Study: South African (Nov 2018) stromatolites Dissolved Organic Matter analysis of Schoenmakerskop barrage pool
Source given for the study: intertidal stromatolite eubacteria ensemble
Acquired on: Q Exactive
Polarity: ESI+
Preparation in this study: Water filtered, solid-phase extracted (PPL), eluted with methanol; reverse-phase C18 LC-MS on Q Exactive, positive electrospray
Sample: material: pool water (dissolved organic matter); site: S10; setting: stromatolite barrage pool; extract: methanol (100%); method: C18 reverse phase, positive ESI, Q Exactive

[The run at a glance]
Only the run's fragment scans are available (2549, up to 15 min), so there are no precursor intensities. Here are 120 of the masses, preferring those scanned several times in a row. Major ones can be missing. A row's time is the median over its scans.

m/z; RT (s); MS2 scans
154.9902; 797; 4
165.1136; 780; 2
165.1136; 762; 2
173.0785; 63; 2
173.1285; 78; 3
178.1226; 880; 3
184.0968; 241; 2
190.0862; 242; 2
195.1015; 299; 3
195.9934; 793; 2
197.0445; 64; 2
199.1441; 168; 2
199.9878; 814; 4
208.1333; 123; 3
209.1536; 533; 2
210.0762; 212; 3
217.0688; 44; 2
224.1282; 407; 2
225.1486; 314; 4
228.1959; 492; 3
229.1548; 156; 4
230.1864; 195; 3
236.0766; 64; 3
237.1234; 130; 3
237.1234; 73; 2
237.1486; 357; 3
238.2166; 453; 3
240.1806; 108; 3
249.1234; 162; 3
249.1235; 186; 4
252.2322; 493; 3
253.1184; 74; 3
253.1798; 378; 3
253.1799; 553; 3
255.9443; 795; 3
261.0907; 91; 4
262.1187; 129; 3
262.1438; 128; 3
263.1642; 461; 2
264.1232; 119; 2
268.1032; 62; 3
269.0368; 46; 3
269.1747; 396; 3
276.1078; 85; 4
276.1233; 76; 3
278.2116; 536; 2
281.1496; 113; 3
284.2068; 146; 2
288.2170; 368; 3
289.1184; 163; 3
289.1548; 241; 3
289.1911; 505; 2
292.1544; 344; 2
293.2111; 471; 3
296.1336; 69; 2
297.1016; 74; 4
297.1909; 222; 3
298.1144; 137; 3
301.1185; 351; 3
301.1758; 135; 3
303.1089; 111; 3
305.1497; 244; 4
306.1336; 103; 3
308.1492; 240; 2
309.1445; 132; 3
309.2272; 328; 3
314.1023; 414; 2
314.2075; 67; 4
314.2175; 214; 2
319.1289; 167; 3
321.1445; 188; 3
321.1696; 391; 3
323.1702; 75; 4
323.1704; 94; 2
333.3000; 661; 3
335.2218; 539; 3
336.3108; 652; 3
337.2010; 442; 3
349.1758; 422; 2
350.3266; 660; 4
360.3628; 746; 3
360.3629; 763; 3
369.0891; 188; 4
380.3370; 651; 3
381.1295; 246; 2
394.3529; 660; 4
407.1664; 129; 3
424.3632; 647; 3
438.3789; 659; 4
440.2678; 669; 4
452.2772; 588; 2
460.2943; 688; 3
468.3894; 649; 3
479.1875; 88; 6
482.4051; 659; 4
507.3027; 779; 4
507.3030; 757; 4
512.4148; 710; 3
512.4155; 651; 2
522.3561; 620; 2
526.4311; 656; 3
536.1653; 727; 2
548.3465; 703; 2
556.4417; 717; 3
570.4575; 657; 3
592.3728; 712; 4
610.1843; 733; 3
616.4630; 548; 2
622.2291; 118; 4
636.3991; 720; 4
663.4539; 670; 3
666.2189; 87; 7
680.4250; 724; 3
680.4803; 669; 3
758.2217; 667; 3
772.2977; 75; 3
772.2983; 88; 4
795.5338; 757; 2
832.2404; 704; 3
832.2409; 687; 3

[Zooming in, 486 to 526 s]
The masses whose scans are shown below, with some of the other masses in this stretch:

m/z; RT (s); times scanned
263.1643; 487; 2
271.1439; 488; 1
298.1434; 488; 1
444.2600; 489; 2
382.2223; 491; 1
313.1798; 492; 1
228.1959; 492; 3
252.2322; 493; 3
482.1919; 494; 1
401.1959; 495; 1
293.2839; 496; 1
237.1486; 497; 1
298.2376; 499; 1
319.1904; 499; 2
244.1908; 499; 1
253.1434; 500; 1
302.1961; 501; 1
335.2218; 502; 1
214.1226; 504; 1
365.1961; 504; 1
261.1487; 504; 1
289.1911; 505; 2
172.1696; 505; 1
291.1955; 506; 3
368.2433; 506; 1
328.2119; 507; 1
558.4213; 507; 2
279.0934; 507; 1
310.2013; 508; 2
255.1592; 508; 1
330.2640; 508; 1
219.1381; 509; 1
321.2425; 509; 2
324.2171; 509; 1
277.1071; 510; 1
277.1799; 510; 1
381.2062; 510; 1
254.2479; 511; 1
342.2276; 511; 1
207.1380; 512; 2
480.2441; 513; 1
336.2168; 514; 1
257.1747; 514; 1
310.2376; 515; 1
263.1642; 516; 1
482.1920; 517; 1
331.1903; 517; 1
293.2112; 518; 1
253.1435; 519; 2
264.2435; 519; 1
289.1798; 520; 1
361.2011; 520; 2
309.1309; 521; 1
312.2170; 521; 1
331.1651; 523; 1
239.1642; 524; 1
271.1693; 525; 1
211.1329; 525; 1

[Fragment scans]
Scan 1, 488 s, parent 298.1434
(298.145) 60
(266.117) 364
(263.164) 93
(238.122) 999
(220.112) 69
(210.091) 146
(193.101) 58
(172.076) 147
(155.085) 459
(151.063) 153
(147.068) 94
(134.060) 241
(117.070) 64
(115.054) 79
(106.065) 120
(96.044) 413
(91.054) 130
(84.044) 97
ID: C18H20NO3+; most likely C18H19NO3 as [M+H]+. No structure assigned.
Peaks: 84.044 = C4H6NO+; 91.054 = C7H7+; 96.044 = C5H6NO+; 106.065 = C7H8N+; 115.054 = C9H7+; 117.070 = C9H9+; 134.060 = C8H8NO+; 151.063 = C8H9NO2+•; 155.085 = C12H11+; 172.076 = C11H10NO+; 193.101 = C15H13+; 210.091 = C14H12NO+; 220.112 = C16H14N+; 238.122 = C16H16NO+; 266.117 = C17H16NO2+; 298.145 = C18H20NO3+ precursor

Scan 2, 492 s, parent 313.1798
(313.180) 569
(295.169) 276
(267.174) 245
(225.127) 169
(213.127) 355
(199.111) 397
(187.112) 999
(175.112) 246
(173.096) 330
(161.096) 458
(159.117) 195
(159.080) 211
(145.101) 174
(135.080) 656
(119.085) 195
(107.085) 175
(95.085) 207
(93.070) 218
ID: Ion formula C20H25O3+; adduct and structure open.
Peaks: 93.070 = C7H9+; 95.085 = C7H11+; 107.085 = C8H11+; 119.085 = C9H11+; 135.080 = C9H11O+; 145.101 = C11H13+; 159.080 = C11H11O+; 159.117 = C12H15+; 161.096 = C11H13O+; 173.096 = C12H13O+; 175.112 = C12H15O+; 187.112 = C13H15O+; 199.111 = C14H15O+; 213.127 = C15H17O+; 225.127 = C16H17O+; 267.174 = C19H23O+; 295.169 = C20H23O2+; 313.180 = C20H25O3+ precursor

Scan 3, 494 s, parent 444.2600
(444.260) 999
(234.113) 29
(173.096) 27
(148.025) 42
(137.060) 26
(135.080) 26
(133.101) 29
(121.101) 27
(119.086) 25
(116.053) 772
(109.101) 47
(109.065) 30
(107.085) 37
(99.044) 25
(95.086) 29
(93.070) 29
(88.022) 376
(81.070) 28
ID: Formula C23H41NO3S2 ([M+H]+), rings plus double bonds: 4. No structure assigned.
Peaks: 88.022 = C3H6NS+; 107.085 = C8H11+; 109.101 = C8H13+; 116.053 = C5H10NS+; 148.025 = C5H10NS2+; 444.260 = C23H42NO3S2+ precursor

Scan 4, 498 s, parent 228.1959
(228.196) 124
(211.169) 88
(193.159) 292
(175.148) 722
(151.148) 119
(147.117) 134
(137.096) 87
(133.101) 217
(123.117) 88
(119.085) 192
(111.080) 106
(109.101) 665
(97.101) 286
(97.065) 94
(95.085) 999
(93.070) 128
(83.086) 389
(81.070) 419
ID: Ion formula C13H26NO2+; adduct and structure open. Likely class: Fatty Acyls.
Peaks: 81.070 = C6H9+; 83.086 = C6H11+; 93.070 = C7H9+; 95.085 = C7H11+; 97.065 = C6H9O+; 97.101 = C7H13+; 109.101 = C8H13+; 111.080 = C7H11O+; 119.085 = C9H11+; 123.117 = C9H15+; 133.101 = C10H13+; 147.117 = C11H15+; 151.148 = C11H19+; 175.148 = C13H19+; 193.159 = C13H21O+; 211.169 = C13H23O2+; 228.196 = C13H26NO2+ precursor

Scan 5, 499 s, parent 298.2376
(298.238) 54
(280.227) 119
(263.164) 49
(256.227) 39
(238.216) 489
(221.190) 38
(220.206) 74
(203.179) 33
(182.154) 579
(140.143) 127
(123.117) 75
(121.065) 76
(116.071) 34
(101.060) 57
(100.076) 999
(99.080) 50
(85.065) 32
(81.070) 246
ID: Ion formula C17H32NO3+; adduct and structure open.
Peaks: 81.070 = C6H9+; 99.080 = C6H11O+; 100.076 = C5H10NO+; 101.060 = C5H9O2+; 121.065 = C8H9O+; 123.117 = C9H15+; 140.143 = C9H18N+; 182.154 = C11H20NO+; 220.206 = C15H26N+; 238.216 = C15H28NO+; 280.227 = C17H30NO2+; 298.238 = C17H32NO3+ precursor

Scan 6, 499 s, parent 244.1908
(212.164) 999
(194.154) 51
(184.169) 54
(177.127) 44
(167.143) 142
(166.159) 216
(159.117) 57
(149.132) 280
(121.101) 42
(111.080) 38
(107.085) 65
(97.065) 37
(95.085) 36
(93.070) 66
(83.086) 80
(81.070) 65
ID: C13H26NO3+; most likely C13H25NO3 as [M+H]+. No structure assigned. Likely class: Fatty Acyls.
Peaks: 81.070 = C6H9+; 83.086 = C6H11+; 93.070 = C7H9+; 107.085 = C8H11+; 149.132 = C11H17+; 159.117 = C12H15+; 166.159 = C11H20N+; 167.143 = C11H19O+; 177.127 = C12H17O+; 184.169 = C11H22NO+; 194.154 = C12H20NO+; 212.164 = C12H22NO2+

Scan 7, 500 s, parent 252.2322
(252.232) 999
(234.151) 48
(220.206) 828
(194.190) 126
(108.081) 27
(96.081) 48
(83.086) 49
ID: Ion formula C16H30NO+; adduct and structure open.
Peaks: 83.086 = C6H11+; 96.081 = C6H10N+; 194.190 = C13H24N+; 220.206 = C15H26N+; 252.232 = C16H30NO+ precursor

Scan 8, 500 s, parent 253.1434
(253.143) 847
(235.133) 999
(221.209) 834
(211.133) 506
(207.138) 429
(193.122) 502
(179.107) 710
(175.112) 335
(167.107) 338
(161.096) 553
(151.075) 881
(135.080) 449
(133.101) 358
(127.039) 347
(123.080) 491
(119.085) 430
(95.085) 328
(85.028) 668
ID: Ion formula C14H21O4+; adduct and structure open.
Peaks: 85.028 = C4H5O2+; 95.085 = C7H11+; 119.085 = C9H11+; 123.080 = C8H11O+; 127.039 = C6H7O3+; 133.101 = C10H13+; 135.080 = C9H11O+; 151.075 = C9H11O2+; 161.096 = C11H13O+; 167.107 = C10H15O2+; 175.112 = C12H15O+; 179.107 = C11H15O2+; 193.122 = C12H17O2+; 207.138 = C13H19O2+; 211.133 = C12H19O3+; 235.133 = C14H19O3+; 253.143 = C14H21O4+ precursor

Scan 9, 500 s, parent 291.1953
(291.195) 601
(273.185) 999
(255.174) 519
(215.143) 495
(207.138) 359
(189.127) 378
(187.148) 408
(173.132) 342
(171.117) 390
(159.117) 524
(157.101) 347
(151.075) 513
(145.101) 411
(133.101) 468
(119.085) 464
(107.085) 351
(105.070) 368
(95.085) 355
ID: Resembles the [M+H]+ spectrum of 3,8,12,16-tetramethyl-7,18-dioxatricyclo[13.3.0.06,8]octadeca-2,11,15-trien-17-one (CC1=CCCC2(C)OC2CCC(C)=CC2OC(=O)C(C)=C2CC1, m/z 317.2111); the precursor differs by -C2H2. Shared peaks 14, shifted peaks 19. Ion C18H27O3+, neutral C18H26O3. Treat the relationship as a lead only.
Peaks: 95.085 = C7H11+; 105.070 = C8H9+; 107.085 = C8H11+; 119.085 = C9H11+; 133.101 = C10H13+; 145.101 = C11H13+; 151.075 = C9H11O2+; 157.101 = C12H13+; 159.117 = C12H15+; 171.117 = C13H15+; 173.132 = C13H17+; 187.148 = C14H19+; 189.127 = C13H17O+; 215.143 = C15H19O+; 255.174 = C18H23O+; 273.185 = C18H25O2+; 291.195 = C18H27O3+ precursor

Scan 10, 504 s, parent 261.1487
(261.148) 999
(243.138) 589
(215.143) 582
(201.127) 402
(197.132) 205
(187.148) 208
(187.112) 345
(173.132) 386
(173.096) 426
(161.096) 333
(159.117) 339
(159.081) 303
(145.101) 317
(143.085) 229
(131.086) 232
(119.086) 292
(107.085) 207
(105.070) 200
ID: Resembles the [M+H-2H2O]+ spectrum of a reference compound (C=C1C(=O)OC2C1CCC(C)C(CCC(=O)O)C2(C)O, m/z 247.1329); the precursor differs by +CH2. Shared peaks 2, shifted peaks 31. That gives C16H21O3+. Suggests one more CH2 (methylated form or homolog). The scaffold is a hypothesis.
Peaks: 105.070 = C8H9+; 107.085 = C8H11+; 119.086 = C9H11+; 131.086 = C10H11+; 143.085 = C11H11+; 145.101 = C11H13+; 159.081 = C11H11O+; 159.117 = C12H15+; 161.096 = C11H13O+; 173.096 = C12H13O+; 173.132 = C13H17+; 187.112 = C13H15O+; 187.148 = C14H19+; 197.132 = C15H17+; 201.127 = C14H17O+; 215.143 = C15H19O+; 243.138 = C16H19O2+; 261.148 = C16H21O3+ precursor

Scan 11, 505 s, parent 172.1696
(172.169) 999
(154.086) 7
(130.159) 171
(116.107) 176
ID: C10H22NO+; most likely C10H21NO as [M+H]+. No structure assigned. Likely class: Carboxylic acids and derivatives.
Possible structures for C10H21NO [M+H]+ (probability): N,N-Dibutylacetamide, CCCCN(CCCC)C(C)=O 41%; none of these 59%
Peaks: 116.107 = C6H14NO+; 130.159 = C8H20N+; 172.169 = C10H22NO+ precursor

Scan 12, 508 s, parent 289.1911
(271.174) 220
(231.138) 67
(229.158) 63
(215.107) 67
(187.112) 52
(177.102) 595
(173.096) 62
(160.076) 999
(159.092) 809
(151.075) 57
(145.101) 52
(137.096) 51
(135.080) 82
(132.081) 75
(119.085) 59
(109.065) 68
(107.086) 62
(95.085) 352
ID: C17H25N2O2+; most likely C17H24N2O2 as [M+H]+. No structure assigned. Likely class: Indoles and derivatives.
Peaks: 95.085 = C7H11+; 107.086 = C8H11+; 109.065 = C7H9O+; 119.085 = C9H11+; 132.081 = C9H10N+; 135.080 = C9H11O+; 137.096 = C9H13O+; 145.101 = C11H13+; 151.075 = C9H11O2+; 159.092 = C10H11N2+; 160.076 = C10H10NO+; 173.096 = C12H13O+; 177.102 = C10H13N2O+; 187.112 = C13H15O+; 215.107 = C14H15O2+; 229.158 = C16H21O+; 231.138 = C15H19O2+

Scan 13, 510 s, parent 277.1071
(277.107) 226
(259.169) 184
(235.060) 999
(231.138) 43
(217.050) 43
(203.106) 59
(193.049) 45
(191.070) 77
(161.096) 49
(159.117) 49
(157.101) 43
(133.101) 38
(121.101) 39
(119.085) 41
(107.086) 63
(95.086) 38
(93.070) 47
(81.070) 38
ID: Ion formula C15H17O5+; adduct and structure open.
Peaks: 93.070 = C7H9+; 107.086 = C8H11+; 119.085 = C9H11+; 157.101 = C12H13+; 159.117 = C12H15+; 161.096 = C11H13O+; 191.070 = C11H11O3+; 193.049 = C10H9O4+; 203.106 = C13H15O2+; 217.050 = C12H9O4+; 235.060 = C12H11O5+; 277.107 = C15H17O5+ precursor

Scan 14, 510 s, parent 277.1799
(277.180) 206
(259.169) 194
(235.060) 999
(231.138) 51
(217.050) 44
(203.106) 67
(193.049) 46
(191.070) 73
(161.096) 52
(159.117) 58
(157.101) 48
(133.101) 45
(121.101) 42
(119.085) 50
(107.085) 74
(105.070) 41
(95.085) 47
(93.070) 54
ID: Ion formula C17H25O3+; adduct and structure open. Much of the strong signal is not assigned to this ion.

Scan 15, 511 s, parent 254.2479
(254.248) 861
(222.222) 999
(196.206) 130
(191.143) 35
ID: Ion formula C16H32NO+; adduct and structure open.
Peaks: 196.206 = C13H26N+; 222.222 = C15H28N+; 254.248 = C16H32NO+ precursor

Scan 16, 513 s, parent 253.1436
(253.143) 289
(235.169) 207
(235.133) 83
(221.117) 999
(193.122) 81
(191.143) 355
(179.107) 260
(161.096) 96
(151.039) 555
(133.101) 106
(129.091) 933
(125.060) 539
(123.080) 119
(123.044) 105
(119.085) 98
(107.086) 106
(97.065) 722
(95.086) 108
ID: Ion formula C14H21O4+; adduct and structure open.
Peaks: 95.086 = C7H11+; 97.065 = C6H9O+; 107.086 = C8H11+; 119.085 = C9H11+; 123.044 = C7H7O2+; 123.080 = C8H11O+; 125.060 = C7H9O2+; 129.091 = C7H13O2+; 133.101 = C10H13+; 151.039 = C8H7O3+; 161.096 = C11H13O+; 179.107 = C11H15O2+; 191.143 = C13H19O+; 193.122 = C12H17O2+; 221.117 = C13H17O3+; 235.133 = C14H19O3+; 253.143 = C14H21O4+ precursor

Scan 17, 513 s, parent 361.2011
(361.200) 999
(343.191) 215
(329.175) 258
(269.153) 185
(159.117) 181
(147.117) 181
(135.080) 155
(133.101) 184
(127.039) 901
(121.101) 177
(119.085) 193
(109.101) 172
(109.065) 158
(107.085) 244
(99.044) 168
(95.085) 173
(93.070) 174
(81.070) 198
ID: Ion formula C21H29O5+; adduct and structure open.
Peaks: 81.070 = C6H9+; 93.070 = C7H9+; 95.085 = C7H11+; 99.044 = C5H7O2+; 107.085 = C8H11+; 109.065 = C7H9O+; 109.101 = C8H13+; 119.085 = C9H11+; 127.039 = C6H7O3+; 133.101 = C10H13+; 135.080 = C9H11O+; 147.117 = C11H15+; 159.117 = C12H15+; 269.153 = C18H21O2+; 329.175 = C20H25O4+; 343.191 = C21H27O4+; 361.200 = C21H29O5+ precursor

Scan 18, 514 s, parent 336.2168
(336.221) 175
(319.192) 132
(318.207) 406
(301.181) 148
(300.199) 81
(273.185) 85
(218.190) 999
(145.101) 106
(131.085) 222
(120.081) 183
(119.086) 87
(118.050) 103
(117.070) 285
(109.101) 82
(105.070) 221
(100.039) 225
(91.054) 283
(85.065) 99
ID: Ion formula C19H30NO4+; adduct and structure open.
Peaks: 85.065 = C5H9O+; 91.054 = C7H7+; 100.039 = C4H6NO2+; 105.070 = C8H9+; 109.101 = C8H13+; 117.070 = C9H9+; 118.050 = C4H8NO3+; 119.086 = C9H11+; 120.081 = C8H10N+; 131.085 = C10H11+; 145.101 = C11H13+; 218.190 = C15H24N+; 273.185 = C18H25O2+; 318.207 = C19H28NO3+; 336.221 = C19H30NO4+ precursor

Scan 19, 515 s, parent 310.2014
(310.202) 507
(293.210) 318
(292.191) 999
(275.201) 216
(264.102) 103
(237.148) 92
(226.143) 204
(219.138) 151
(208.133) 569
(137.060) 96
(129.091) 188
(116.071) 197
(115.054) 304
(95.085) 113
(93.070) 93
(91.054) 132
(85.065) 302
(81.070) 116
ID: Ion formula C17H28NO4+; adduct and structure open.
Peaks: 81.070 = C6H9+; 85.065 = C5H9O+; 91.054 = C7H7+; 93.070 = C7H9+; 95.085 = C7H11+; 115.054 = C9H7+; 116.071 = C5H10NO2+; 129.091 = C7H13O2+; 137.060 = C8H9O2+; 208.133 = C12H18NO2+; 219.138 = C14H19O2+; 226.143 = C12H20NO3+; 237.148 = C14H21O3+; 292.191 = C17H26NO3+; 310.202 = C17H28NO4+ precursor

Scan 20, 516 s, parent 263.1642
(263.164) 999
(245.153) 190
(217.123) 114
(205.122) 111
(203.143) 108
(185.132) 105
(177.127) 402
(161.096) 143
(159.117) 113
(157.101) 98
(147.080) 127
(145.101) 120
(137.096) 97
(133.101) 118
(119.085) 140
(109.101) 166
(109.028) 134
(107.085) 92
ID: Ion formula C16H23O3+; adduct and structure open.
Peaks: 107.085 = C8H11+; 109.028 = C6H5O2+; 109.101 = C8H13+; 119.085 = C9H11+; 133.101 = C10H13+; 137.096 = C9H13O+; 145.101 = C11H13+; 147.080 = C10H11O+; 157.101 = C12H13+; 159.117 = C12H15+; 161.096 = C11H13O+; 177.127 = C12H17O+; 185.132 = C14H17+; 203.143 = C14H19O+; 205.122 = C13H17O2+; 217.123 = C14H17O2+; 245.153 = C16H21O2+; 263.164 = C16H23O3+ precursor

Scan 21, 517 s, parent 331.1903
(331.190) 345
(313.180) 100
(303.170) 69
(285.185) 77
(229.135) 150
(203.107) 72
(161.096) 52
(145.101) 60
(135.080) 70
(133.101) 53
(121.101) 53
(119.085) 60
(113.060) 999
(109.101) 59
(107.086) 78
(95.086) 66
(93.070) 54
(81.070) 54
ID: Ion formula C20H27O4+; adduct and structure open.
Peaks: 81.070 = C6H9+; 93.070 = C7H9+; 95.086 = C7H11+; 107.086 = C8H11+; 109.101 = C8H13+; 113.060 = C6H9O2+; 119.085 = C9H11+; 133.101 = C10H13+; 135.080 = C9H11O+; 145.101 = C11H13+; 161.096 = C11H13O+; 203.107 = C13H15O2+; 285.185 = C19H25O2+; 313.180 = C20H25O3+; 331.190 = C20H27O4+ precursor

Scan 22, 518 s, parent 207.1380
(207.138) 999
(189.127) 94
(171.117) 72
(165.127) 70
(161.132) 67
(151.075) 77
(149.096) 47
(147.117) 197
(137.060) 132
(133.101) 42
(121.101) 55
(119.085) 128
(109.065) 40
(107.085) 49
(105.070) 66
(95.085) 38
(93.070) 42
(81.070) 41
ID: Ion formula C13H19O2+; adduct and structure open.
Peaks: 81.070 = C6H9+; 93.070 = C7H9+; 95.085 = C7H11+; 105.070 = C8H9+; 107.085 = C8H11+; 109.065 = C7H9O+; 119.085 = C9H11+; 133.101 = C10H13+; 137.060 = C8H9O2+; 147.117 = C11H15+; 149.096 = C10H13O+; 151.075 = C9H11O2+; 161.132 = C12H17+; 165.127 = C11H17O+; 171.117 = C13H15+; 189.127 = C13H17O+; 207.138 = C13H19O2+ precursor

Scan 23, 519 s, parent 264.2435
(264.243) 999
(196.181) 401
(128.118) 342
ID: Ion formula C16H30N3+; adduct and structure open.
Peaks: 128.118 = C6H14N3+; 196.181 = C11H22N3+; 264.243 = C16H30N3+ precursor

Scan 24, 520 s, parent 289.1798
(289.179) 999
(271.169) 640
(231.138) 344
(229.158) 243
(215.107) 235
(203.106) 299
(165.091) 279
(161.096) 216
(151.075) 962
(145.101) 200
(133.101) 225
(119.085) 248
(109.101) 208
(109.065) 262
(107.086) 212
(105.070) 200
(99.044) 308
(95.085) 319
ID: Ion formula C18H25O3+; adduct and structure open.
Peaks: 95.085 = C7H11+; 99.044 = C5H7O2+; 105.070 = C8H9+; 107.086 = C8H11+; 109.065 = C7H9O+; 109.101 = C8H13+; 119.085 = C9H11+; 133.101 = C10H13+; 145.101 = C11H13+; 151.075 = C9H11O2+; 161.096 = C11H13O+; 165.091 = C10H13O2+; 203.106 = C13H15O2+; 215.107 = C14H15O2+; 229.158 = C16H21O+; 231.138 = C15H19O2+; 271.169 = C18H23O2+; 289.179 = C18H25O3+ precursor

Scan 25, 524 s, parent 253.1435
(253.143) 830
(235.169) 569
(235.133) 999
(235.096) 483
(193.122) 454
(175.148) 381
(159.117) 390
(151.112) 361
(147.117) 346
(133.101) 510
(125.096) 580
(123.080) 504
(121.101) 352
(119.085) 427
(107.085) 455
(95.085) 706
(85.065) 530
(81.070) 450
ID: Ion formula C14H21O4+; adduct and structure open.
Peaks: 81.070 = C6H9+; 85.065 = C5H9O+; 95.085 = C7H11+; 107.085 = C8H11+; 119.085 = C9H11+; 123.080 = C8H11O+; 125.096 = C8H13O+; 133.101 = C10H13+; 147.117 = C11H15+; 151.112 = C10H15O+; 159.117 = C12H15+; 175.148 = C13H19+; 193.122 = C12H17O2+; 235.133 = C14H19O3+; 253.143 = C14H21O4+ precursor

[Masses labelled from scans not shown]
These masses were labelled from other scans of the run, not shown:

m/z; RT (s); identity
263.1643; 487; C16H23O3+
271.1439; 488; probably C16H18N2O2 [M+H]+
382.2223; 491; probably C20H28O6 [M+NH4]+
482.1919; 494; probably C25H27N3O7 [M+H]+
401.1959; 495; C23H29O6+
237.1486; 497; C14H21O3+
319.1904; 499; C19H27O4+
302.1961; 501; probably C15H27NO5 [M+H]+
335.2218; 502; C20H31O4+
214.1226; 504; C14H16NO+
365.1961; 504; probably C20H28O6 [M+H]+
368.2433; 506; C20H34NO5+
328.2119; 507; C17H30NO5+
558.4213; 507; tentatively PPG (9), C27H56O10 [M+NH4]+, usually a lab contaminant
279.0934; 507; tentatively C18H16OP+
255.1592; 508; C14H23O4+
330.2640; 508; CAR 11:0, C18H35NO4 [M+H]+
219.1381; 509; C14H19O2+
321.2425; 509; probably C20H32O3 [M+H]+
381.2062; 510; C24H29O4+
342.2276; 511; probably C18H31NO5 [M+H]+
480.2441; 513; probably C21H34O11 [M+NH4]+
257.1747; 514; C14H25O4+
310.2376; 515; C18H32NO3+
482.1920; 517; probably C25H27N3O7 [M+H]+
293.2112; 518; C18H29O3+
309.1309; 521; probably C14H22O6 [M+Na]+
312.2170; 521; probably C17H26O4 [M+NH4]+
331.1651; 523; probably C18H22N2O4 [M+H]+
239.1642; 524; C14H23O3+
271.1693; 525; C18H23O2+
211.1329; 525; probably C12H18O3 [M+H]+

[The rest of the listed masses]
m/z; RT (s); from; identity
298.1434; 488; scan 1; probably C18H19NO3 [M+H]+
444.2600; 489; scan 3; probably C23H41NO3S2 [M+H]+
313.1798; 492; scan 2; C20H25O3+
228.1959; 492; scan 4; C13H26NO2+
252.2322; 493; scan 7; C16H30NO+
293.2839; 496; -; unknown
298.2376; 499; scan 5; C17H32NO3+
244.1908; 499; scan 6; probably C13H25NO3 [M+H]+
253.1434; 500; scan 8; C14H21O4+
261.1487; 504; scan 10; C16H21O3+
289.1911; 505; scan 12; probably C17H24N2O2 [M+H]+
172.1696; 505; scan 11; probably C10H21NO [M+H]+
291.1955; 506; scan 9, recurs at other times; probably C18H26O3 [M+H]+ (perhaps background, or a peak's tail)
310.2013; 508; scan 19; C17H28NO4+
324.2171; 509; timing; probably [M+H-H2O]+ of the molecule that gives 342.2276 (C18H31NO5)
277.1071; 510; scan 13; C15H17O5+
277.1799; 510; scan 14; probably C17H25O3+ (the spectrum may be mixed)
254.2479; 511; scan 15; C16H32NO+
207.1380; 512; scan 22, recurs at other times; C13H19O2+ (perhaps background, or a peak's tail)
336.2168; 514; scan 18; C19H30NO4+
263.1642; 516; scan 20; C16H23O3+
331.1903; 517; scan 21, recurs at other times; C20H27O4+ (perhaps background, or a peak's tail)
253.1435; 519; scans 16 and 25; C14H21O4+
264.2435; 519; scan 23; C16H30N3+
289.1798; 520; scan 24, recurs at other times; C18H25O3+ (perhaps background, or a peak's tail)
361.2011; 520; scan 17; C21H29O5+

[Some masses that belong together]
- At 511 s, 2 masses probably come from one molecule, C18H31NO5: 342.2276 [M+H]+ and 324.2171 [M+H-H2O]+.